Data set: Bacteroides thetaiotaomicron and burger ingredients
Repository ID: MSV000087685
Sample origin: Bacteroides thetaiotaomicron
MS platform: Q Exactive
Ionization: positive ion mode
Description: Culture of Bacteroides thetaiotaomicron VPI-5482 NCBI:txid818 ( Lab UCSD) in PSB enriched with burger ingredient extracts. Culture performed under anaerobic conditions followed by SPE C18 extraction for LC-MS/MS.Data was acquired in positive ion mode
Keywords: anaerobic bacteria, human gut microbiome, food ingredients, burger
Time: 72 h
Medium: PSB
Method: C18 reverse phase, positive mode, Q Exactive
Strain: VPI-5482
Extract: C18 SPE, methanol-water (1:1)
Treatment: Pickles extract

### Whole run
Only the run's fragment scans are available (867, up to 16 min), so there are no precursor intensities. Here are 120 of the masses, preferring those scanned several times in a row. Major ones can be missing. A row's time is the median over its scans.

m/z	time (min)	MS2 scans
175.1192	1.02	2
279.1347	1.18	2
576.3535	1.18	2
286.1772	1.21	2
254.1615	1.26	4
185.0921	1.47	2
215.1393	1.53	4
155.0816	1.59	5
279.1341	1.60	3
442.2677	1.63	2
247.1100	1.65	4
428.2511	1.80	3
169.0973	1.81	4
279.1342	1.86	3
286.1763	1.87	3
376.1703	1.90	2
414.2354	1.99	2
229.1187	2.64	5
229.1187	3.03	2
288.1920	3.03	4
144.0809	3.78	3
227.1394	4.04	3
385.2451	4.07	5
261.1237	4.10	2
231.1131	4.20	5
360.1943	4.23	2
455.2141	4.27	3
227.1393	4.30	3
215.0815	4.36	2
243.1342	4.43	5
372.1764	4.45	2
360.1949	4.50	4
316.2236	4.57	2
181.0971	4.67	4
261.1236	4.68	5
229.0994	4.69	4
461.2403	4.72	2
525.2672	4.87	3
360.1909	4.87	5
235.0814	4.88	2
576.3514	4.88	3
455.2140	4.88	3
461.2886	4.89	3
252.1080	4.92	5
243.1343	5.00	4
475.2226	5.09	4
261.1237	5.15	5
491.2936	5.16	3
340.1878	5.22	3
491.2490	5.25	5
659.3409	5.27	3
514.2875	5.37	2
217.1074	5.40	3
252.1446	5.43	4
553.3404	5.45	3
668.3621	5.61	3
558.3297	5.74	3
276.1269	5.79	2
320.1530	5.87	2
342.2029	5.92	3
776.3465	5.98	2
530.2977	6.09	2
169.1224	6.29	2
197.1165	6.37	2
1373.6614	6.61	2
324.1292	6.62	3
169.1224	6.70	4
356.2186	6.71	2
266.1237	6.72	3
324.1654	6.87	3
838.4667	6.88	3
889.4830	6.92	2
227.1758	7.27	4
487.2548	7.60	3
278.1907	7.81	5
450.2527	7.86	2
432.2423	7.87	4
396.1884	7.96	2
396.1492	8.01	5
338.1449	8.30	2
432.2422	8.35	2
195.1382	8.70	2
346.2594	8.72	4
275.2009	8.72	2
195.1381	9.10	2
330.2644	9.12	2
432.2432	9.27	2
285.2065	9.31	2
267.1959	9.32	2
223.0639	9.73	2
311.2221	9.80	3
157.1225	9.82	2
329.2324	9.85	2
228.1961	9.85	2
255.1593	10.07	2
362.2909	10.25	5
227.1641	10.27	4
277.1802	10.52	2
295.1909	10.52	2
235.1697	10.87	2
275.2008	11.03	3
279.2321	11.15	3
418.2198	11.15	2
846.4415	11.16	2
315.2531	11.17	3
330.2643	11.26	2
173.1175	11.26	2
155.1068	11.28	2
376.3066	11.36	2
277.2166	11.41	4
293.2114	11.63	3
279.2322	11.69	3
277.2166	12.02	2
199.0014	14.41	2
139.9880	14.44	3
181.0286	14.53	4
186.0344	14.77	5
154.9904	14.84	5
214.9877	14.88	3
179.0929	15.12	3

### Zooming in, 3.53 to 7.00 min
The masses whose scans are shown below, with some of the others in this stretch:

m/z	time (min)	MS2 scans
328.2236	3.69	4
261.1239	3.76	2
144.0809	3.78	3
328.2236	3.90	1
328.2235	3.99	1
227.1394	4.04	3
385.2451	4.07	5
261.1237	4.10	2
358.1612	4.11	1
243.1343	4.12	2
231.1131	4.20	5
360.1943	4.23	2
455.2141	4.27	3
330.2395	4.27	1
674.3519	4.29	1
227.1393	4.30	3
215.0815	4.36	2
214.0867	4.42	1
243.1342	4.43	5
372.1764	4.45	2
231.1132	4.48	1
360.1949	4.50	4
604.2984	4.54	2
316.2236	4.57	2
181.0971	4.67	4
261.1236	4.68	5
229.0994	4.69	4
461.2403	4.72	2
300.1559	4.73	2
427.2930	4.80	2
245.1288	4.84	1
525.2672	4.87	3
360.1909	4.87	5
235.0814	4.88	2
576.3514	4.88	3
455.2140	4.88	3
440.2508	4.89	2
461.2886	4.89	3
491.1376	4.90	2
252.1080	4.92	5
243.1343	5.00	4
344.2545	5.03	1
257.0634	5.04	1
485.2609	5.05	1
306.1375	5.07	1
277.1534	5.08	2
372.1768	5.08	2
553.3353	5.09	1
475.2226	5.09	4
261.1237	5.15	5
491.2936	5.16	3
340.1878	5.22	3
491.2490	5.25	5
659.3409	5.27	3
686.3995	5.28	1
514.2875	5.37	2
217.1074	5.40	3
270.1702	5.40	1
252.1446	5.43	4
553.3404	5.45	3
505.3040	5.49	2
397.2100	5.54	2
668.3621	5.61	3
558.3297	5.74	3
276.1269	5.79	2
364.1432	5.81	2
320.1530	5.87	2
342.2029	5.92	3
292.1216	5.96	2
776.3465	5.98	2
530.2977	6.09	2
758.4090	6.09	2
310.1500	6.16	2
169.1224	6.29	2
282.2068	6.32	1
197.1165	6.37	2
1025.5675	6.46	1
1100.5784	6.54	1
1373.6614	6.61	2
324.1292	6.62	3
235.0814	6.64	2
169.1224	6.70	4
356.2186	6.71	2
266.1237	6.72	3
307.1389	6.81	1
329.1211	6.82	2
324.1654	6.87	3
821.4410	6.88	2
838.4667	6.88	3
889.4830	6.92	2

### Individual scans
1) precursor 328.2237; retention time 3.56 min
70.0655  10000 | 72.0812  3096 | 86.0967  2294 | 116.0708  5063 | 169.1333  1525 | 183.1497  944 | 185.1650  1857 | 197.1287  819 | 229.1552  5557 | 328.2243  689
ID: [M+H]+ of C16H29N3O4; a weak lead is Diprotin B, CC(C)CC(NC(=O)C1CCCN1C(=O)C(N)C(C)C)C(=O)O or something close to it. Class: Carboxylic acids and derivatives.
Assigned peaks: 328.2243: C16H30N3O4+ (precursor); 229.1552: C11H21N2O3+ (C5H9NO lost); 197.1287: C10H17N2O2+; 185.1650: C10H21N2O+; 183.1497: C10H19N2O+; 169.1333: C9H17N2O+; 116.0708: C5H10NO2+; 86.0967: C5H12N+; 72.0812: C4H10N+; 70.0655: C4H8N+
Chance of each structure for C16H29N3O4 [M+H]+: 0.30 Diprotin B, CC(C)CC(NC(=O)C1CCCN1C(=O)C(N)C(C)C)C(=O)O; 0.11 CCC(C)C(NC(=O)C1CCCN1C(=O)C(N)C(C)C)C(=O)O; 0.59 none of these

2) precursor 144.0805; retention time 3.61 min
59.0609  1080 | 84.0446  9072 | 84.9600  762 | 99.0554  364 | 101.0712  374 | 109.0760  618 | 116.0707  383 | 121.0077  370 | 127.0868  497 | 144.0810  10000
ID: Tentative composition C10H10N+. Possibly formed in the source. Some main peaks are unassigned, so the spectrum may be mixed.

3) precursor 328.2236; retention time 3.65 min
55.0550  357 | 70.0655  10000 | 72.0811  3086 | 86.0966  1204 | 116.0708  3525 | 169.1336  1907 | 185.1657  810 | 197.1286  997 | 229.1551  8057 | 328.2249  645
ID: [M+H]+ of C16H29N3O4; a weak lead is Diprotin B, CC(C)CC(NC(=O)C1CCCN1C(=O)C(N)C(C)C)C(=O)O or something close to it. Class: Carboxylic acids and derivatives.
Assigned peaks: 328.2249: C16H30N3O4+ (precursor); 229.1551: C11H21N2O3+ (C5H9NO lost); 197.1286: C10H17N2O2+; 185.1657: C10H21N2O+; 169.1336: C9H17N2O+; 116.0708: C5H10NO2+; 86.0966: C5H12N+; 72.0811: C4H10N+; 70.0655: C4H8N+
Chance of each structure for C16H29N3O4 [M+H]+: 0.30 Diprotin B, CC(C)CC(NC(=O)C1CCCN1C(=O)C(N)C(C)C)C(=O)O; 0.11 CCC(C)C(NC(=O)C1CCCN1C(=O)C(N)C(C)C)C(=O)O; 0.59 none of these

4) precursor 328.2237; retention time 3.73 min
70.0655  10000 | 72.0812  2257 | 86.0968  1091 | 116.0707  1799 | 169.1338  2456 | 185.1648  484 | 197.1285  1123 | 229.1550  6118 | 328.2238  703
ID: [M+H]+ of C16H29N3O4; a weak lead is Diprotin B, CC(C)CC(NC(=O)C1CCCN1C(=O)C(N)C(C)C)C(=O)O or something close to it. Class: Carboxylic acids and derivatives.
Assigned peaks: 328.2238: C16H30N3O4+ (precursor); 229.1550: C11H21N2O3+ (C5H9NO lost); 197.1285: C10H17N2O2+; 185.1648: C10H21N2O+; 169.1338: C9H17N2O+; 116.0707: C5H10NO2+; 86.0968: C5H12N+; 72.0812: C4H10N+; 70.0655: C4H8N+
Chance of each structure for C16H29N3O4 [M+H]+: 0.30 Diprotin B, CC(C)CC(NC(=O)C1CCCN1C(=O)C(N)C(C)C)C(=O)O; 0.11 CCC(C)C(NC(=O)C1CCCN1C(=O)C(N)C(C)C)C(=O)O; 0.59 none of these

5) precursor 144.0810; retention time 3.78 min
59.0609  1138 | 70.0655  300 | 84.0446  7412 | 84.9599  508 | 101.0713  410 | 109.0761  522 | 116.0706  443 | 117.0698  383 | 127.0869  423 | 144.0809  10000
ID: Tentative composition C10H10N+. Possibly formed in the source.

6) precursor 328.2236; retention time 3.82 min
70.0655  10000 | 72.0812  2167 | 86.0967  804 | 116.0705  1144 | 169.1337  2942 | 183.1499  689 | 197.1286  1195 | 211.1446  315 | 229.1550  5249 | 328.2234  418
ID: [M+H]+ of C16H29N3O4; a weak lead is Diprotin B, CC(C)CC(NC(=O)C1CCCN1C(=O)C(N)C(C)C)C(=O)O or something close to it. Class: Carboxylic acids and derivatives.
Assigned peaks: 328.2234: C16H30N3O4+ (precursor); 229.1550: C11H21N2O3+ (C5H9NO lost); 197.1286: C10H17N2O2+; 183.1499: C10H19N2O+; 169.1337: C9H17N2O+; 116.0705: C5H10NO2+; 86.0967: C5H12N+; 72.0812: C4H10N+; 70.0655: C4H8N+
Chance of each structure for C16H29N3O4 [M+H]+: 0.30 Diprotin B, CC(C)CC(NC(=O)C1CCCN1C(=O)C(N)C(C)C)C(=O)O; 0.11 CCC(C)C(NC(=O)C1CCCN1C(=O)C(N)C(C)C)C(=O)O; 0.59 none of these

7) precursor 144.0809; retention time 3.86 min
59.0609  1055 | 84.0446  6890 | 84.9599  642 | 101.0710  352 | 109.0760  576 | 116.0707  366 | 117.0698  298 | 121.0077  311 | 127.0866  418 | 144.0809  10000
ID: Tentative composition C10H10N+. Possibly formed in the source.

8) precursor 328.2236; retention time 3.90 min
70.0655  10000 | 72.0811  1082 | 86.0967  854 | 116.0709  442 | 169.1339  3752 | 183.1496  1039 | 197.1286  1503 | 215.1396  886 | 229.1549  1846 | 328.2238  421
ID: [M+H]+ of C16H29N3O4; a weak lead is Diprotin B, CC(C)CC(NC(=O)C1CCCN1C(=O)C(N)C(C)C)C(=O)O or something close to it. Class: Carboxylic acids and derivatives.
Assigned peaks: 328.2238: C16H30N3O4+ (precursor); 229.1549: C11H21N2O3+ (C5H9NO lost); 215.1396: C10H19N2O3+; 197.1286: C10H17N2O2+; 183.1496: C10H19N2O+; 169.1339: C9H17N2O+; 116.0709: C5H10NO2+; 86.0967: C5H12N+; 72.0811: C4H10N+; 70.0655: C4H8N+
Chance of each structure for C16H29N3O4 [M+H]+: 0.30 Diprotin B, CC(C)CC(NC(=O)C1CCCN1C(=O)C(N)C(C)C)C(=O)O; 0.11 CCC(C)C(NC(=O)C1CCCN1C(=O)C(N)C(C)C)C(=O)O; 0.59 none of these

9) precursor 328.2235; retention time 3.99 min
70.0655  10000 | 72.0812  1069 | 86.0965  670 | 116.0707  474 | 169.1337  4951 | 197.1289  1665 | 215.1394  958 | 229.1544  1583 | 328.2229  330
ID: [M+H]+ of C16H29N3O4; a weak lead is Diprotin B, CC(C)CC(NC(=O)C1CCCN1C(=O)C(N)C(C)C)C(=O)O or something close to it. Class: Carboxylic acids and derivatives.
Assigned peaks: 328.2229: C16H30N3O4+ (precursor); 229.1544: C11H21N2O3+ (C5H9NO lost); 215.1394: C10H19N2O3+; 197.1289: C10H17N2O2+; 169.1337: C9H17N2O+; 116.0707: C5H10NO2+; 86.0965: C5H12N+; 72.0812: C4H10N+; 70.0655: C4H8N+
Chance of each structure for C16H29N3O4 [M+H]+: 0.30 Diprotin B, CC(C)CC(NC(=O)C1CCCN1C(=O)C(N)C(C)C)C(=O)O; 0.11 CCC(C)C(NC(=O)C1CCCN1C(=O)C(N)C(C)C)C(=O)O; 0.59 none of these

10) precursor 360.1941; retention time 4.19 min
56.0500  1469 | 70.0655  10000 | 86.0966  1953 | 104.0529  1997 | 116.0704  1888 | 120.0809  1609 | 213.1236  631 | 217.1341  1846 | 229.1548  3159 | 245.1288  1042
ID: Ion C16H30N3O4S+, likely [M+H]+ of C16H29N3O4S; structure open.
Assigned peaks: 245.1288: C14H17N2O2+; 229.1548: C11H21N2O3+; 217.1341: C13H17N2O+; 213.1236: C10H17N2O3+; 120.0809: C8H10N+; 116.0704: C5H10NO2+; 104.0529: C4H10NS+; 86.0966: C5H12N+; 70.0655: C4H8N+; 56.0500: C3H6N+
Chance of each structure for C16H29N3O4S [M+H]+: 0.20 Met-Pro-Leu, CSCCC(N)C(=O)N1CCCC1C(=O)NC(CC(C)C)C(=O)O; 0.17 Met-Pro-Ile, CCC(C)C(NC(=O)C1CCCN1C(=O)C(N)CCSC)C(=O)O; 0.63 none of these

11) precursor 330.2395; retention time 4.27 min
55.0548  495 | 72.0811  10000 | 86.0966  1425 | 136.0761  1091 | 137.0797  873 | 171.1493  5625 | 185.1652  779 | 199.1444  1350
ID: Ion C16H32N3O4+, likely [M+H]+ of C16H31N3O4; structure open.
Assigned peaks: 199.1444: C10H19N2O2+; 185.1652: C10H21N2O+; 171.1493: C9H19N2O+; 136.0761: C8H10NO+; 86.0966: C5H12N+; 72.0811: C4H10N+; 55.0548: C4H7+
Chance of each structure for C16H31N3O4 [M+H]+: 0.29 Val-Val-Leu, CC(C)CC(NC(=O)C(NC(=O)C(N)C(C)C)C(C)C)C(=O)O; 0.18 Val-Val-Ile, CCC(C)C(NC(=O)C(NC(=O)C(N)C(C)C)C(C)C)C(=O)O; 0.53 none of these

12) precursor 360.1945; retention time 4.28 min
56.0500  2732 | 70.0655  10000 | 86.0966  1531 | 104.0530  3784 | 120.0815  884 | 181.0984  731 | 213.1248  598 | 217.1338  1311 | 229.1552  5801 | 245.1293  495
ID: Ion C16H30N3O4S+, likely [M+H]+ of C16H29N3O4S; structure open. Class: Carboxylic acids and derivatives.
Assigned peaks: 245.1293: C14H17N2O2+; 229.1552: C11H21N2O3+; 217.1338: C13H17N2O+; 120.0815: C8H10N+; 104.0530: C4H10NS+; 86.0966: C5H12N+; 70.0655: C4H8N+; 56.0500: C3H6N+
Chance of each structure for C16H29N3O4S [M+H]+: 0.20 Met-Pro-Leu, CSCCC(N)C(=O)N1CCCC1C(=O)NC(CC(C)C)C(=O)O; 0.17 Met-Pro-Ile, CCC(C)C(NC(=O)C1CCCN1C(=O)C(N)CCSC)C(=O)O; 0.63 none of these

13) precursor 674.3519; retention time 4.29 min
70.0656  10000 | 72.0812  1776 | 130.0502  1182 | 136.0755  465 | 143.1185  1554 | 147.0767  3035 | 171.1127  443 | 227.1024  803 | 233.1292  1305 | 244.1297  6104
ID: [M+H]+ of C32H47N7O9; a weak lead is CC(N)C(=O)NC(C(=O)N1CCCC1C(=O)NC(Cc1ccc(O)cc1)C(=O)N1CCCC1C(=O)NC(CCC(N)=O)C(=O)O)C(C)C or something close to it. Class: Carboxylic acids and derivatives.
Assigned peaks: 244.1297: C10H18N3O4+; 233.1292: C13H17N2O2+; 227.1024: C10H15N2O4+; 171.1127: C8H15N2O2+; 147.0767: C5H11N2O3+; 143.1185: C7H15N2O+; 136.0755: C8H10NO+; 130.0502: C5H8NO3+; 72.0812: C4H10N+; 70.0656: C4H8N+
Chance of each structure for C32H47N7O9 [M+H]+: 0.37 CC(N)C(=O)NC(C(=O)N1CCCC1C(=O)NC(Cc1ccc(O)cc1)C(=O)N1CCCC1C(=O)NC(CCC(N)=O)C(=O)O)C(C)C; 0.63 none of these

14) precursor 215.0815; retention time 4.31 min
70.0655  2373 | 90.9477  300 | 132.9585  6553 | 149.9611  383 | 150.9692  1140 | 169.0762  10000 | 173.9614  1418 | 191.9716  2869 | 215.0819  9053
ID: Ion C12H11N2O2+, likely [M+H]+ of C12H10N2O2; structure open.

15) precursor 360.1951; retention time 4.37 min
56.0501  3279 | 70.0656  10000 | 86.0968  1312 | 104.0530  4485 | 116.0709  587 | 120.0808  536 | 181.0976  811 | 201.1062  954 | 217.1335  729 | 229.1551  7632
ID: Ion C16H30N3O4S+, likely [M+H]+ of C16H29N3O4S; structure open. Class: Carboxylic acids and derivatives.
Assigned peaks: 229.1551: C11H21N2O3+; 217.1335: C13H17N2O+; 201.1062: C9H17N2OS+; 181.0976: C9H13N2O2+; 120.0808: C8H10N+; 116.0709: C5H10NO2+; 104.0530: C4H10NS+; 86.0968: C5H12N+; 70.0656: C4H8N+; 56.0501: C3H6N+
Chance of each structure for C16H29N3O4S [M+H]+: 0.20 Met-Pro-Leu, CSCCC(N)C(=O)N1CCCC1C(=O)NC(CC(C)C)C(=O)O; 0.17 Met-Pro-Ile, CCC(C)C(NC(=O)C1CCCN1C(=O)C(N)CCSC)C(=O)O; 0.63 none of these

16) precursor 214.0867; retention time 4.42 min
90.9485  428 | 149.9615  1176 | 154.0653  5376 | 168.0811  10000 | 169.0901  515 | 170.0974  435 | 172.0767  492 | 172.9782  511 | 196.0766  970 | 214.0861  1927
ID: Ion C13H12NO2+, likely [M+H]+ of C13H11NO2; structure open.
Assigned peaks: 214.0861: C13H12NO2+ (precursor); 196.0766: C13H10NO+ (H2O lost); 172.0767: C11H10NO+ (C2H2O lost); 170.0974: C12H12N+ (CO2 lost); 168.0811: C12H10N+ (CH2O2 lost); 154.0653: C11H8N+ (C2H4O2 lost)

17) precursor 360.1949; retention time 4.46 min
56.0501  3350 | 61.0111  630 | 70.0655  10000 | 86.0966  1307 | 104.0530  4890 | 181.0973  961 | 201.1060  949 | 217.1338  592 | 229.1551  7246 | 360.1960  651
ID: Ion C16H30N3O4S+, likely [M+H]+ of C16H29N3O4S; structure open. Class: Carboxylic acids and derivatives.
Assigned peaks: 360.1960: C16H30N3O4S+ (precursor); 229.1551: C11H21N2O3+; 217.1338: C13H17N2O+; 201.1060: C9H17N2OS+; 181.0973: C9H13N2O2+; 104.0530: C4H10NS+; 86.0966: C5H12N+; 70.0655: C4H8N+; 61.0111: C2H5S+; 56.0501: C3H6N+
Chance of each structure for C16H29N3O4S [M+H]+: 0.20 Met-Pro-Leu, CSCCC(N)C(=O)N1CCCC1C(=O)NC(CC(C)C)C(=O)O; 0.17 Met-Pro-Ile, CCC(C)C(NC(=O)C1CCCN1C(=O)C(N)CCSC)C(=O)O; 0.63 none of these

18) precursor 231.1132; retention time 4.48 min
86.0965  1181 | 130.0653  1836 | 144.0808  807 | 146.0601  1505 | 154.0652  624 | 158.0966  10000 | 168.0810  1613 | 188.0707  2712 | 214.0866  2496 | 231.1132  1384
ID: [M+H]+ of Tetrahydroharman-3-carboxylic acid (C13H14N2O2); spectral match. CC1NC(C(=O)O)Cc2c1[nH]c1ccccc21. Compound class: Alkaloids and derivatives / Harmala alkaloids.
Assigned peaks: 231.1132: C13H15N2O2+ (precursor); 214.0866: C13H12NO2+ (NH3 lost); 188.0707: C11H10NO2+ (C2H5N lost); 168.0810: C12H10N+ (CH5NO2 lost); 158.0966: C11H12N+ (C2H3NO2 lost); 154.0652: C11H8N+ (C2H7NO2 lost); 146.0601: C9H8NO+ (C4H7NO lost); 144.0808: C10H10N+ (C3H5NO2 lost); 130.0653: C9H8N+ indolylmethyl (quinolinium)

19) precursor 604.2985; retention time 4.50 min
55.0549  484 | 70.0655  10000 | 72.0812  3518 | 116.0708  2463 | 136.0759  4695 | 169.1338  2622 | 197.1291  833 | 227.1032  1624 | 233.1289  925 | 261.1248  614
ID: [M+H]+ of C29H41N5O9; a weak lead is beta-casochemotide-1, CC(C)C(NC(=O)C1CCCN1C(=O)C(N)Cc1ccc(O)cc1)C(=O)NC(CCC(=O)O)C(=O)N1CCCC1C(=O)O or something close to it. Class: Polypeptides.
Assigned peaks: 233.1289: C13H17N2O2+; 227.1032: C10H15N2O4+; 197.1291: C10H17N2O2+; 169.1338: C9H17N2O+; 136.0759: C8H10NO+; 116.0708: C5H10NO2+; 72.0812: C4H10N+; 70.0655: C4H8N+; 55.0549: C4H7+
Chance of each structure for C29H41N5O9 [M+H]+: 0.48 beta-casochemotide-1, CC(C)C(NC(=O)C1CCCN1C(=O)C(N)Cc1ccc(O)cc1)C(=O)NC(CCC(=O)O)C(=O)N1CCCC1C(=O)O; 0.52 none of these

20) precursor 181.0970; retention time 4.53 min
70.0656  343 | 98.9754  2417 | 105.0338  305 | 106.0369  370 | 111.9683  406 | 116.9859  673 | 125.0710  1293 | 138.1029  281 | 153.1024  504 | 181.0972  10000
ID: The ion is C9H13N2O2+. This scan alone may not settle the call.

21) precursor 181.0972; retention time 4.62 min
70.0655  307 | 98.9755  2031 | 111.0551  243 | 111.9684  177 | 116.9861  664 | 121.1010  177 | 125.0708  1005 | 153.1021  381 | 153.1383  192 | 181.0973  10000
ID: The ion is C9H13N2O2+. This scan alone may not settle the call.

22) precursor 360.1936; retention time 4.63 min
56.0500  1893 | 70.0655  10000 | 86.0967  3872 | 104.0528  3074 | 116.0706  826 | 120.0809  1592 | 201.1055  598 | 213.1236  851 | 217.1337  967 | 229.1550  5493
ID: Tentative composition C19H26N3O4+. This scan alone may not settle the call.
Assigned peaks: 229.1550: C11H21N2O3+; 217.1337: C13H17N2O+; 213.1236: C10H17N2O3+; 120.0809: C8H10N+; 116.0706: C5H10NO2+; 86.0967: C5H12N+; 70.0655: C4H8N+; 56.0500: C3H6N+
Chance of each structure for C19H25N3O4 [M+H]+: 0.46 Pro-Phe-Pro, O=C(NC(Cc1ccccc1)C(=O)N1CCCC1C(=O)O)C1CCCN1; 0.03 Phe-Pro-Pro, NC(Cc1ccccc1)C(=O)N1CCCC1C(=O)N1CCCC1C(=O)O; 0.51 none of these

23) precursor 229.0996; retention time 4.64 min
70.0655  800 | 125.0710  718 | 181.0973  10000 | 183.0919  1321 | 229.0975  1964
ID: Ion C13H13N2O2+, likely [M+H]+ of C13H12N2O2; structure open.

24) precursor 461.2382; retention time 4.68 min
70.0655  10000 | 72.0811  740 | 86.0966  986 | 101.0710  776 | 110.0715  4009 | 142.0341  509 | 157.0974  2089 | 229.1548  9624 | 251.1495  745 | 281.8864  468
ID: Tentative composition C21H34N4NaO6+. Another ion of the same compound would help confirm this.
Assigned peaks: 251.1495: C11H23O6+; 229.1548: C11H21N2O3+; 157.0974: C7H13N2O2+; 142.0341: C2H8NO6+; 110.0715: C5H8N3+; 101.0710: C4H9N2O+; 86.0966: C5H12N+; 72.0811: C4H10N+; 70.0655: C4H8N+

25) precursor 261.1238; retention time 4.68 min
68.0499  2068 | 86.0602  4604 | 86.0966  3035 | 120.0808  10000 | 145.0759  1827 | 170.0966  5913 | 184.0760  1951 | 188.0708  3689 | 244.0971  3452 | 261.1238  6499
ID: Tentatively cyclo(-L-Phe-D-6-Hyp), O=C1C(Cc2ccccc2)N=C(O)C2(O)CCCN12 (C14H16N2O3, [M+H]+). Class: Carboxylic acids and derivatives.
Assigned peaks: 261.1238: C14H17N2O3+ (precursor); 244.0971: C14H14NO3+ (NH3 lost); 188.0708: C11H10NO2+ (C3H7NO lost); 184.0760: C12H10NO+ (C2H7NO2 lost); 170.0966: C12H12N+ (C2H5NO3 lost); 145.0759: C9H9N2+; 120.0808: C8H10N+; 86.0966: C5H12N+; 86.0602: C4H8NO+; 68.0499: C4H6N+
Chance of each structure for C14H16N2O3 [M+H]+: 0.52 cyclo(-L-Phe-D-6-Hyp), O=C1C(Cc2ccccc2)N=C(O)C2(O)CCCN12; 0.16 cyclo(Phe-4-Hyp), O=C1C(Cc2ccccc2)N=C(O)C2CC(O)CN12; 0.04 3S-hydroxylcyclo(S-Pro-S-Phe), O=C1NC(Cc2ccccc2)C(=O)N2C(O)CCC12; 0.28 none of these

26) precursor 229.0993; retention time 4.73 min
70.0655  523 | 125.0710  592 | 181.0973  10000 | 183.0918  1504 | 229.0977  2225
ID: Ion C13H13N2O2+, likely [M+H]+ of C13H12N2O2; structure open.

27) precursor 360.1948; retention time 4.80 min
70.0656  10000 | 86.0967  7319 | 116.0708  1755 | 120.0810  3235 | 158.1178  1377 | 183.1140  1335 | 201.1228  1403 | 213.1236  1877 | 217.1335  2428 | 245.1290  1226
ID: Ion C16H30N3O4S+, likely [M+H]+ of C16H29N3O4S; structure open. This scan alone may not settle the call.
Assigned peaks: 245.1290: C14H17N2O2+; 217.1335: C13H17N2O+; 213.1236: C10H17N2O3+; 201.1228: C9H17N2O3+; 183.1140: C9H15N2O2+; 158.1178: C8H16NO2+; 120.0810: C8H10N+; 116.0708: C5H10NO2+; 86.0967: C5H12N+; 70.0656: C4H8N+
Chance of each structure for C16H29N3O4S [M+H]+: 0.16 Met-Pro-Leu, CSCCC(N)C(=O)N1CCCC1C(=O)NC(CC(C)C)C(=O)O; 0.13 Met-Pro-Ile, CCC(C)C(NC(=O)C1CCCN1C(=O)C(N)CCSC)C(=O)O; 0.71 none of these

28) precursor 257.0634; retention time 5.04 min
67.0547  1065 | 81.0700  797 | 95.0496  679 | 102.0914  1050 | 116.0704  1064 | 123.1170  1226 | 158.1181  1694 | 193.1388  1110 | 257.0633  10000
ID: The ion is C9H14NaO7+. Another ion of the same compound would help confirm this.

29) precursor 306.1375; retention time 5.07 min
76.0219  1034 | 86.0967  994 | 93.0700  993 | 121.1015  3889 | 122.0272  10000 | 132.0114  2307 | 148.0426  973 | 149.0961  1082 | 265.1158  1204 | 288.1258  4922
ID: Ion C13H24NO5S+, likely [M+H]+ of C13H23NO5S; structure open. Class: Carboxylic acids and derivatives.
Assigned peaks: 149.0961: C10H13O+; 148.0426: C5H10NO2S+; 132.0114: C4H6NO2S+; 122.0272: C3H8NO2S+; 121.1015: C9H13+; 93.0700: C7H9+; 86.0967: C5H12N+; 76.0219: C2H6NS+
Chance of each structure for C13H23NO5S [M+H]+: 0.10 NC(CSC(CC=O)CCCCCCC(=O)O)C(=O)O (in silico); 0.03 O=C(O)CCCCCCCCC(=O)NC(CS)C(=O)O (in silico); 0.87 none of these

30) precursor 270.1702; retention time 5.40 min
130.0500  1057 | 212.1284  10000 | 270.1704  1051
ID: The ion is C14H24NO4+.
Assigned peaks: 270.1704: C14H24NO4+ (precursor); 212.1284: C11H18NO3+ (C3H6O lost); 130.0500: C5H8NO3+

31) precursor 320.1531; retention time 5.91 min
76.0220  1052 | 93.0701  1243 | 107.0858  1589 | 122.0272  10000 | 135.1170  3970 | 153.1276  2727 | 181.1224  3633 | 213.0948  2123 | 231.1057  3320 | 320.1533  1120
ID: Level 3: related to the [M+H]+ ion of 3-hydroxydecanoyl cysteine, CCCCCCCC(O)CC(=O)NC(CS)C(=O)O, with +CO (+27.9949 Da). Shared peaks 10, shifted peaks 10. Formula C14H25NO5S, [M+H]+. Treat the relationship as a lead only.
Assigned peaks: 320.1533: C14H26NO5S+ (precursor); 181.1224: C11H17O2+; 153.1276: C10H17O+; 135.1170: C10H15+; 122.0272: C3H8NO2S+; 107.0858: C8H11+; 93.0701: C7H9+; 76.0220: C2H6NS+

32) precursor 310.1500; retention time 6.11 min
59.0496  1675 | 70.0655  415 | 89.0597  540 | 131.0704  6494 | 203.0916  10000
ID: Ion C12H24NO8+, likely [M+NH4]+ of C12H20O8; structure open.
Assigned peaks: 203.0916: C9H15O5+; 131.0704: C6H11O3+; 89.0597: C4H9O2+; 59.0496: C3H7O+

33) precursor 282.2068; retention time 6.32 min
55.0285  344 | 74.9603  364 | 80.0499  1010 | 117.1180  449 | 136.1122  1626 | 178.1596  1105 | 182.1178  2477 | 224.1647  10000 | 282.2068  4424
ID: Ion C16H28NO3+; neutral C16H27NO3, RDBE 4; structure open.
Assigned peaks: 282.2068: C16H28NO3+ (precursor); 224.1647: C13H22NO2+ (C3H6O lost); 182.1178: C10H16NO2+; 178.1596: C12H20N+; 136.1122: C9H14N+; 80.0499: C5H6N+

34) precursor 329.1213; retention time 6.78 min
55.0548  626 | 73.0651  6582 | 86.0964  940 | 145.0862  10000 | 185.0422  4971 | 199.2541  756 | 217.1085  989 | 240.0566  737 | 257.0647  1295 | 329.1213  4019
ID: Ion C13H22NaO8+, likely [M+Na]+ of C13H22O8; structure open.
Assigned peaks: 329.1213: C13H22NaO8+ (precursor); 185.0422: C6H10NaO5+; 145.0862: C7H13O3+; 73.0651: C4H9O+; 55.0548: C4H7+

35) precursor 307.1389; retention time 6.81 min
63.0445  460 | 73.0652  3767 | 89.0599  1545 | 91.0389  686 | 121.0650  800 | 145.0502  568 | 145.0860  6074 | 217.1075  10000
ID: Appears at about the same time as scan 34, and together they fit one molecule, C13H22O8, as [M+Na]+ there and [M+H]+ here. So this ion is probably C13H23O8+.
Assigned peaks: 217.1075: C10H17O5+ (C3H6O3 lost); 145.0860: C7H13O3+; 145.0502: C6H9O4+; 121.0650: C8H9O+; 91.0389: C3H7O3+; 89.0599: C4H9O2+; 73.0652: C4H9O+; 63.0445: C2H7O2+

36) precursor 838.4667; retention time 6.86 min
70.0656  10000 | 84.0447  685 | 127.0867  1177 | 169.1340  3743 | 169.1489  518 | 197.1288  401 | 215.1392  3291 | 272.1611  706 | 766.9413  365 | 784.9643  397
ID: Ion C38H64N9O12+, likely [M+NH4]+ of C38H60N8O12; structure open.
Assigned peaks: 272.1611: C12H22N3O4+; 215.1392: C10H19N2O3+; 197.1288: C10H17N2O2+; 169.1340: C9H17N2O+; 127.0867: C6H11N2O+; 84.0447: C4H6NO+; 70.0656: C4H8N+
Chance of each structure for C38H60N8O12 [M+NH4]+: 0.21 CC(C)CC(NC(=O)C(NC(=O)C1CCCN1C(=O)C(CCC(=O)O)NC(=O)C1CCC(=O)N1)C(C)C)C(=O)NCC(=O)N1CCCC1C(=O)NC(C(=O)O)C(C)C (in silico); 0.79 none of these

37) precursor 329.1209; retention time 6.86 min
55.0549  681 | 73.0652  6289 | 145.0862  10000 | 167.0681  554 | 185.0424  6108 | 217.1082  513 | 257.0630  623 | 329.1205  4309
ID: Ion C13H22NaO8+, likely [M+Na]+ of C13H22O8; structure open.
Assigned peaks: 329.1205: C13H22NaO8+ (precursor); 257.0630: C9H14NaO7+ (C4H8O lost); 217.1082: C10H17O5+; 185.0424: C6H10NaO5+; 167.0681: C7H12NaO3+; 145.0862: C7H13O3+; 73.0652: C4H9O+; 55.0549: C4H7+

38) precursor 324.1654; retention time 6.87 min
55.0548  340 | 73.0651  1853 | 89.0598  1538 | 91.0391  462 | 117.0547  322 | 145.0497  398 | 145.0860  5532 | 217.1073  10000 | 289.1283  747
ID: Elutes with scan 34, and together they fit one molecule, C13H22O8, as [M+Na]+ there and [M+NH4]+ here. So this ion is probably C13H26NO8+.
Assigned peaks: 289.1283: C13H21O7+ (H2O + NH3 lost); 217.1073: C10H17O5+; 145.0860: C7H13O3+; 91.0391: C3H7O3+; 89.0598: C4H9O2+; 73.0651: C4H9O+

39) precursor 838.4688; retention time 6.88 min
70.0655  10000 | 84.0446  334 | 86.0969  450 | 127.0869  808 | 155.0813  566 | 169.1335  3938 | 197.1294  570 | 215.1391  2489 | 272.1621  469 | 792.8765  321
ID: Ion C38H64N9O12+, likely [M+NH4]+ of C38H60N8O12; structure open.
Assigned peaks: 272.1621: C13H18N7+; 215.1391: C10H19N2O3+; 197.1294: C10H17N2O2+; 169.1335: C9H17N2O+; 155.0813: C7H11N2O2+; 127.0869: C6H11N2O+; 86.0969: C5H12N+; 70.0655: C4H8N+
Chance of each structure for C38H60N8O12 [M+NH4]+: 0.21 CC(C)CC(NC(=O)C(NC(=O)C1CCCN1C(=O)C(CCC(=O)O)NC(=O)C1CCC(=O)N1)C(C)C)C(=O)NCC(=O)N1CCCC1C(=O)NC(C(=O)O)C(C)C (in silico); 0.79 none of these

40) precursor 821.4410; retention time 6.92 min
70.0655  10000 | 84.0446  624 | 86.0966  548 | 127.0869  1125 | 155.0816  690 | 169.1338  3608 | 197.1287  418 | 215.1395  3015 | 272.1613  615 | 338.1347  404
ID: Comes out with scan 36, and the two masses fit one molecule, C38H60N8O12, as [M+NH4]+ there and [M+H]+ here. So this ion is probably C38H61N8O12+.
Assigned peaks: 338.1347: C15H20N3O6+; 215.1395: C10H19N2O3+; 197.1287: C10H17N2O2+; 169.1338: C9H17N2O+; 155.0816: C7H11N2O2+; 127.0869: C6H11N2O+; 86.0966: C5H12N+; 84.0446: C4H6NO+; 70.0655: C4H8N+

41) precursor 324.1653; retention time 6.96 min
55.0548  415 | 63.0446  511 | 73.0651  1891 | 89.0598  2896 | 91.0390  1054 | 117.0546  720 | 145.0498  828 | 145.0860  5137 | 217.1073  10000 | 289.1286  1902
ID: Appears at about the same time as scan 34, and together they fit one molecule, C13H22O8, as [M+Na]+ there and [M+NH4]+ here. So this ion is probably C13H26NO8+.
Assigned peaks: 289.1286: C13H21O7+ (H2O + NH3 lost); 217.1073: C10H17O5+; 145.0860: C7H13O3+; 145.0498: C6H9O4+; 117.0546: C5H9O3+; 91.0390: C3H7O3+; 89.0598: C4H9O2+; 73.0651: C4H9O+; 63.0446: C2H7O2+; 55.0548: C4H7+

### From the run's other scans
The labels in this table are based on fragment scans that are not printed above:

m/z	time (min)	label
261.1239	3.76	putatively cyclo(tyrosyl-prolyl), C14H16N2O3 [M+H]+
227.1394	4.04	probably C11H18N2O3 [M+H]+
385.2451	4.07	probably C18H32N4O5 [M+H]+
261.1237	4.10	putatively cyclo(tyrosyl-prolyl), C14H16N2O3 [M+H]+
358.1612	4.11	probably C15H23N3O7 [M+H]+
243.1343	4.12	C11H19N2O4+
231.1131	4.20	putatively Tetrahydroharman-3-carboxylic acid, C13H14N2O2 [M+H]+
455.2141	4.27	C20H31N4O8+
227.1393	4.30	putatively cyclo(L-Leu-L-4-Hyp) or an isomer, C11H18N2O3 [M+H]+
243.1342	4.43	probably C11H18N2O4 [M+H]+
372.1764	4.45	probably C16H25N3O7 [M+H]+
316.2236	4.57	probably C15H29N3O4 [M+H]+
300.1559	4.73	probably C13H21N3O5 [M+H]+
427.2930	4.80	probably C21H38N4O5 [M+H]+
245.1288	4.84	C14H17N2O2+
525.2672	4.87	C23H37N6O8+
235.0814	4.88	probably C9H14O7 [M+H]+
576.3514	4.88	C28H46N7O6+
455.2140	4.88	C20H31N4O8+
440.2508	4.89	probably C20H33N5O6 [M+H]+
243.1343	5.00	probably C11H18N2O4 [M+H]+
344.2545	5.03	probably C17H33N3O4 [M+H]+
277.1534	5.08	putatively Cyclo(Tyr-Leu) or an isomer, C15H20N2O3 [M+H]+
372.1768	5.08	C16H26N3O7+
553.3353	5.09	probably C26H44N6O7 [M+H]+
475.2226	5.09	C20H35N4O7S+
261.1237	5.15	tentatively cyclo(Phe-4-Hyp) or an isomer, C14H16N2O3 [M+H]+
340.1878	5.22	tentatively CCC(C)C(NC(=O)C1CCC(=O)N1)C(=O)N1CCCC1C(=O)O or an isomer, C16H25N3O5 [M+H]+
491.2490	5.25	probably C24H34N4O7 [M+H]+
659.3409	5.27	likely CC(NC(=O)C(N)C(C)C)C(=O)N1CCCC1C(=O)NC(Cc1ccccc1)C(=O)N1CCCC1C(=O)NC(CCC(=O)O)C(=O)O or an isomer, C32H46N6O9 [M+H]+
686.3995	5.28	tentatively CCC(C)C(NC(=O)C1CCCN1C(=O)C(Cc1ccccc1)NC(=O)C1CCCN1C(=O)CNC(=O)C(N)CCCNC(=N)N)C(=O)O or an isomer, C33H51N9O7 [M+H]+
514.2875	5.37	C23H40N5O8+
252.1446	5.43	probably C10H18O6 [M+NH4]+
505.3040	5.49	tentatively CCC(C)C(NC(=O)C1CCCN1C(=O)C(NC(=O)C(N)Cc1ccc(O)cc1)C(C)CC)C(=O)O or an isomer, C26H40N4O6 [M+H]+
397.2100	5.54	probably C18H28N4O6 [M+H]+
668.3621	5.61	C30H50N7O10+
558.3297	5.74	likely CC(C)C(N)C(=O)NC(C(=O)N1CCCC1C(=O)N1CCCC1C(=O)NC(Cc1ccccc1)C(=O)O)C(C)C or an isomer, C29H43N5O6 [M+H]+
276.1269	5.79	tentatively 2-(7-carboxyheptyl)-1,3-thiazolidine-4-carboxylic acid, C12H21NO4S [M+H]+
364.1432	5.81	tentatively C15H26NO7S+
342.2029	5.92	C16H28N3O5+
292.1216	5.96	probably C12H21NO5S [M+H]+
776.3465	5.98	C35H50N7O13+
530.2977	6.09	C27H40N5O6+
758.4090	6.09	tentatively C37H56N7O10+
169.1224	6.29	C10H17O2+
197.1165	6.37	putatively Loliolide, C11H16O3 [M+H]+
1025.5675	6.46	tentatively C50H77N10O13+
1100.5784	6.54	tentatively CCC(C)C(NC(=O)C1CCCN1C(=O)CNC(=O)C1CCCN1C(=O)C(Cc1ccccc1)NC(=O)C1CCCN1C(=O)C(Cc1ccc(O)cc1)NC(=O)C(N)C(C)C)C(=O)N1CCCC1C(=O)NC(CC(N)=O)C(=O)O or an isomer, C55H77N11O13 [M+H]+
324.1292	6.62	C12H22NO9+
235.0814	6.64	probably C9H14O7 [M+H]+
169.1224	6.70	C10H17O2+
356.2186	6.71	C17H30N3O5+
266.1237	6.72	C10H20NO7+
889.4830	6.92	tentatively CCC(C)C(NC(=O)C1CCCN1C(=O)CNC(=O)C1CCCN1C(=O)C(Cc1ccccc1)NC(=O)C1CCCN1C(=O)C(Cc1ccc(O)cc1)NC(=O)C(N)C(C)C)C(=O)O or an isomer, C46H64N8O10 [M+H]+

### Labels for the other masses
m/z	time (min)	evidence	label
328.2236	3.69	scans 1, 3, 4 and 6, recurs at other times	tentatively Diprotin B or an isomer, C16H29N3O4 [M+H]+ (perhaps background, or a peak's tail)
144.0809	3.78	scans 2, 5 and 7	tentatively C10H10N+ (the spectrum may be mixed)
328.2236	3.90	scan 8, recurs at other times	tentatively Diprotin B or an isomer, C16H29N3O4 [M+H]+ (perhaps background, or a peak's tail)
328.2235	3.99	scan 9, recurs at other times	tentatively Diprotin B or an isomer, C16H29N3O4 [M+H]+ (perhaps background, or a peak's tail)
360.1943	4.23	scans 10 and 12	probably C16H29N3O4S [M+H]+
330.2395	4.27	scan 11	probably C16H31N3O4 [M+H]+
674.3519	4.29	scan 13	tentatively CC(N)C(=O)NC(C(=O)N1CCCC1C(=O)NC(Cc1ccc(O)cc1)C(=O)N1CCCC1C(=O)NC(CCC(N)=O)C(=O)O)C(C)C or an isomer, C32H47N7O9 [M+H]+
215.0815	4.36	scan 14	probably C12H10N2O2 [M+H]+
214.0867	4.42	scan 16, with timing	probably [M+H-NH3]+ of the molecule that gives 231.1132 (putatively Tetrahydroharman-3-carboxylic acid)
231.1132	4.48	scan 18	putatively Tetrahydroharman-3-carboxylic acid, C13H14N2O2 [M+H]+
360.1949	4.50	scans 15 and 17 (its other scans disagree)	probably C16H29N3O4S [M+H]+
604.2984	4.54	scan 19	tentatively beta-casochemotide-1 or an isomer, C29H41N5O9 [M+H]+
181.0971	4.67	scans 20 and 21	probably C9H13N2O2+
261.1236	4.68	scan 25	tentatively cyclo(-L-Phe-D-6-Hyp), C14H16N2O3 [M+H]+
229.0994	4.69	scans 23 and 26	probably C13H12N2O2 [M+H]+
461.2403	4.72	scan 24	tentatively C21H34N4NaO6+
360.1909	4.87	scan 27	probably C16H29N3O4S [M+H]+
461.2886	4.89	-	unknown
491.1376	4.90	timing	probably [2M+Na]+ of the molecule that gives 235.0814 (C9H14O7)
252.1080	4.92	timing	probably [M+NH4]+ of the molecule that gives 235.0814 (C9H14O7)
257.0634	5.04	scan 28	probably C9H14NaO7+
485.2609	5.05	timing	probably [2M+H]+ of the molecule that gives 243.1343 (C11H18N2O4)
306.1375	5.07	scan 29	probably C13H23NO5S [M+H]+
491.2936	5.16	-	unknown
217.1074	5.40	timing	probably [M+H-H2O]+ of the molecule that gives 252.1446 (C10H18O6)
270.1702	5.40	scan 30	C14H24NO4+
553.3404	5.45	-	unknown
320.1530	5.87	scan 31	probably C14H25NO5S [M+H]+
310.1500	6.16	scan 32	probably C12H20O8 [M+NH4]+
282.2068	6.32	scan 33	C16H28NO3+
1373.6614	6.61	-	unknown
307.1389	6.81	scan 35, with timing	probably [M+H]+ of the molecule that gives 324.1654 (C13H22O8)
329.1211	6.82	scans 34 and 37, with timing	probably [M+Na]+ of the molecule that gives 324.1654 (C13H22O8)
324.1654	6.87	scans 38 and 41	probably C13H22O8 [M+NH4]+
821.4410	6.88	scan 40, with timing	probably [M+H]+ of the molecule that gives 838.4667 (C38H60N8O12)
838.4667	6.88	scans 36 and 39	probably C38H60N8O12 [M+NH4]+

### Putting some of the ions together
- At 4.48 min, 2 masses probably come from one molecule, putatively Tetrahydroharman-3-carboxylic acid (C13H14N2O2): 231.1132 [M+H]+ and 214.0867 [M+H-NH3]+.
- At 4.88 min, 3 masses probably come from one molecule, C9H14O7: 235.0814 [M+H]+, 252.1080 [M+NH4]+ and 491.1376 [2M+Na]+.
- At 5.00 min, 2 masses probably come from one molecule, C11H18N2O4: 243.1343 [M+H]+ and 485.2609 [2M+H]+.
- At 5.43 min, 2 masses probably come from one molecule, C10H18O6: 252.1446 [M+NH4]+ and 217.1074 [M+H-H2O]+.
- At 6.87 min, 3 masses probably come from one molecule, C13H22O8: 324.1654 [M+NH4]+, 307.1389 [M+H]+ and 329.1211 [M+Na]+.
- At 6.88 min, 2 masses probably come from one molecule, C38H60N8O12: 838.4667 [M+NH4]+ and 821.4410 [M+H]+.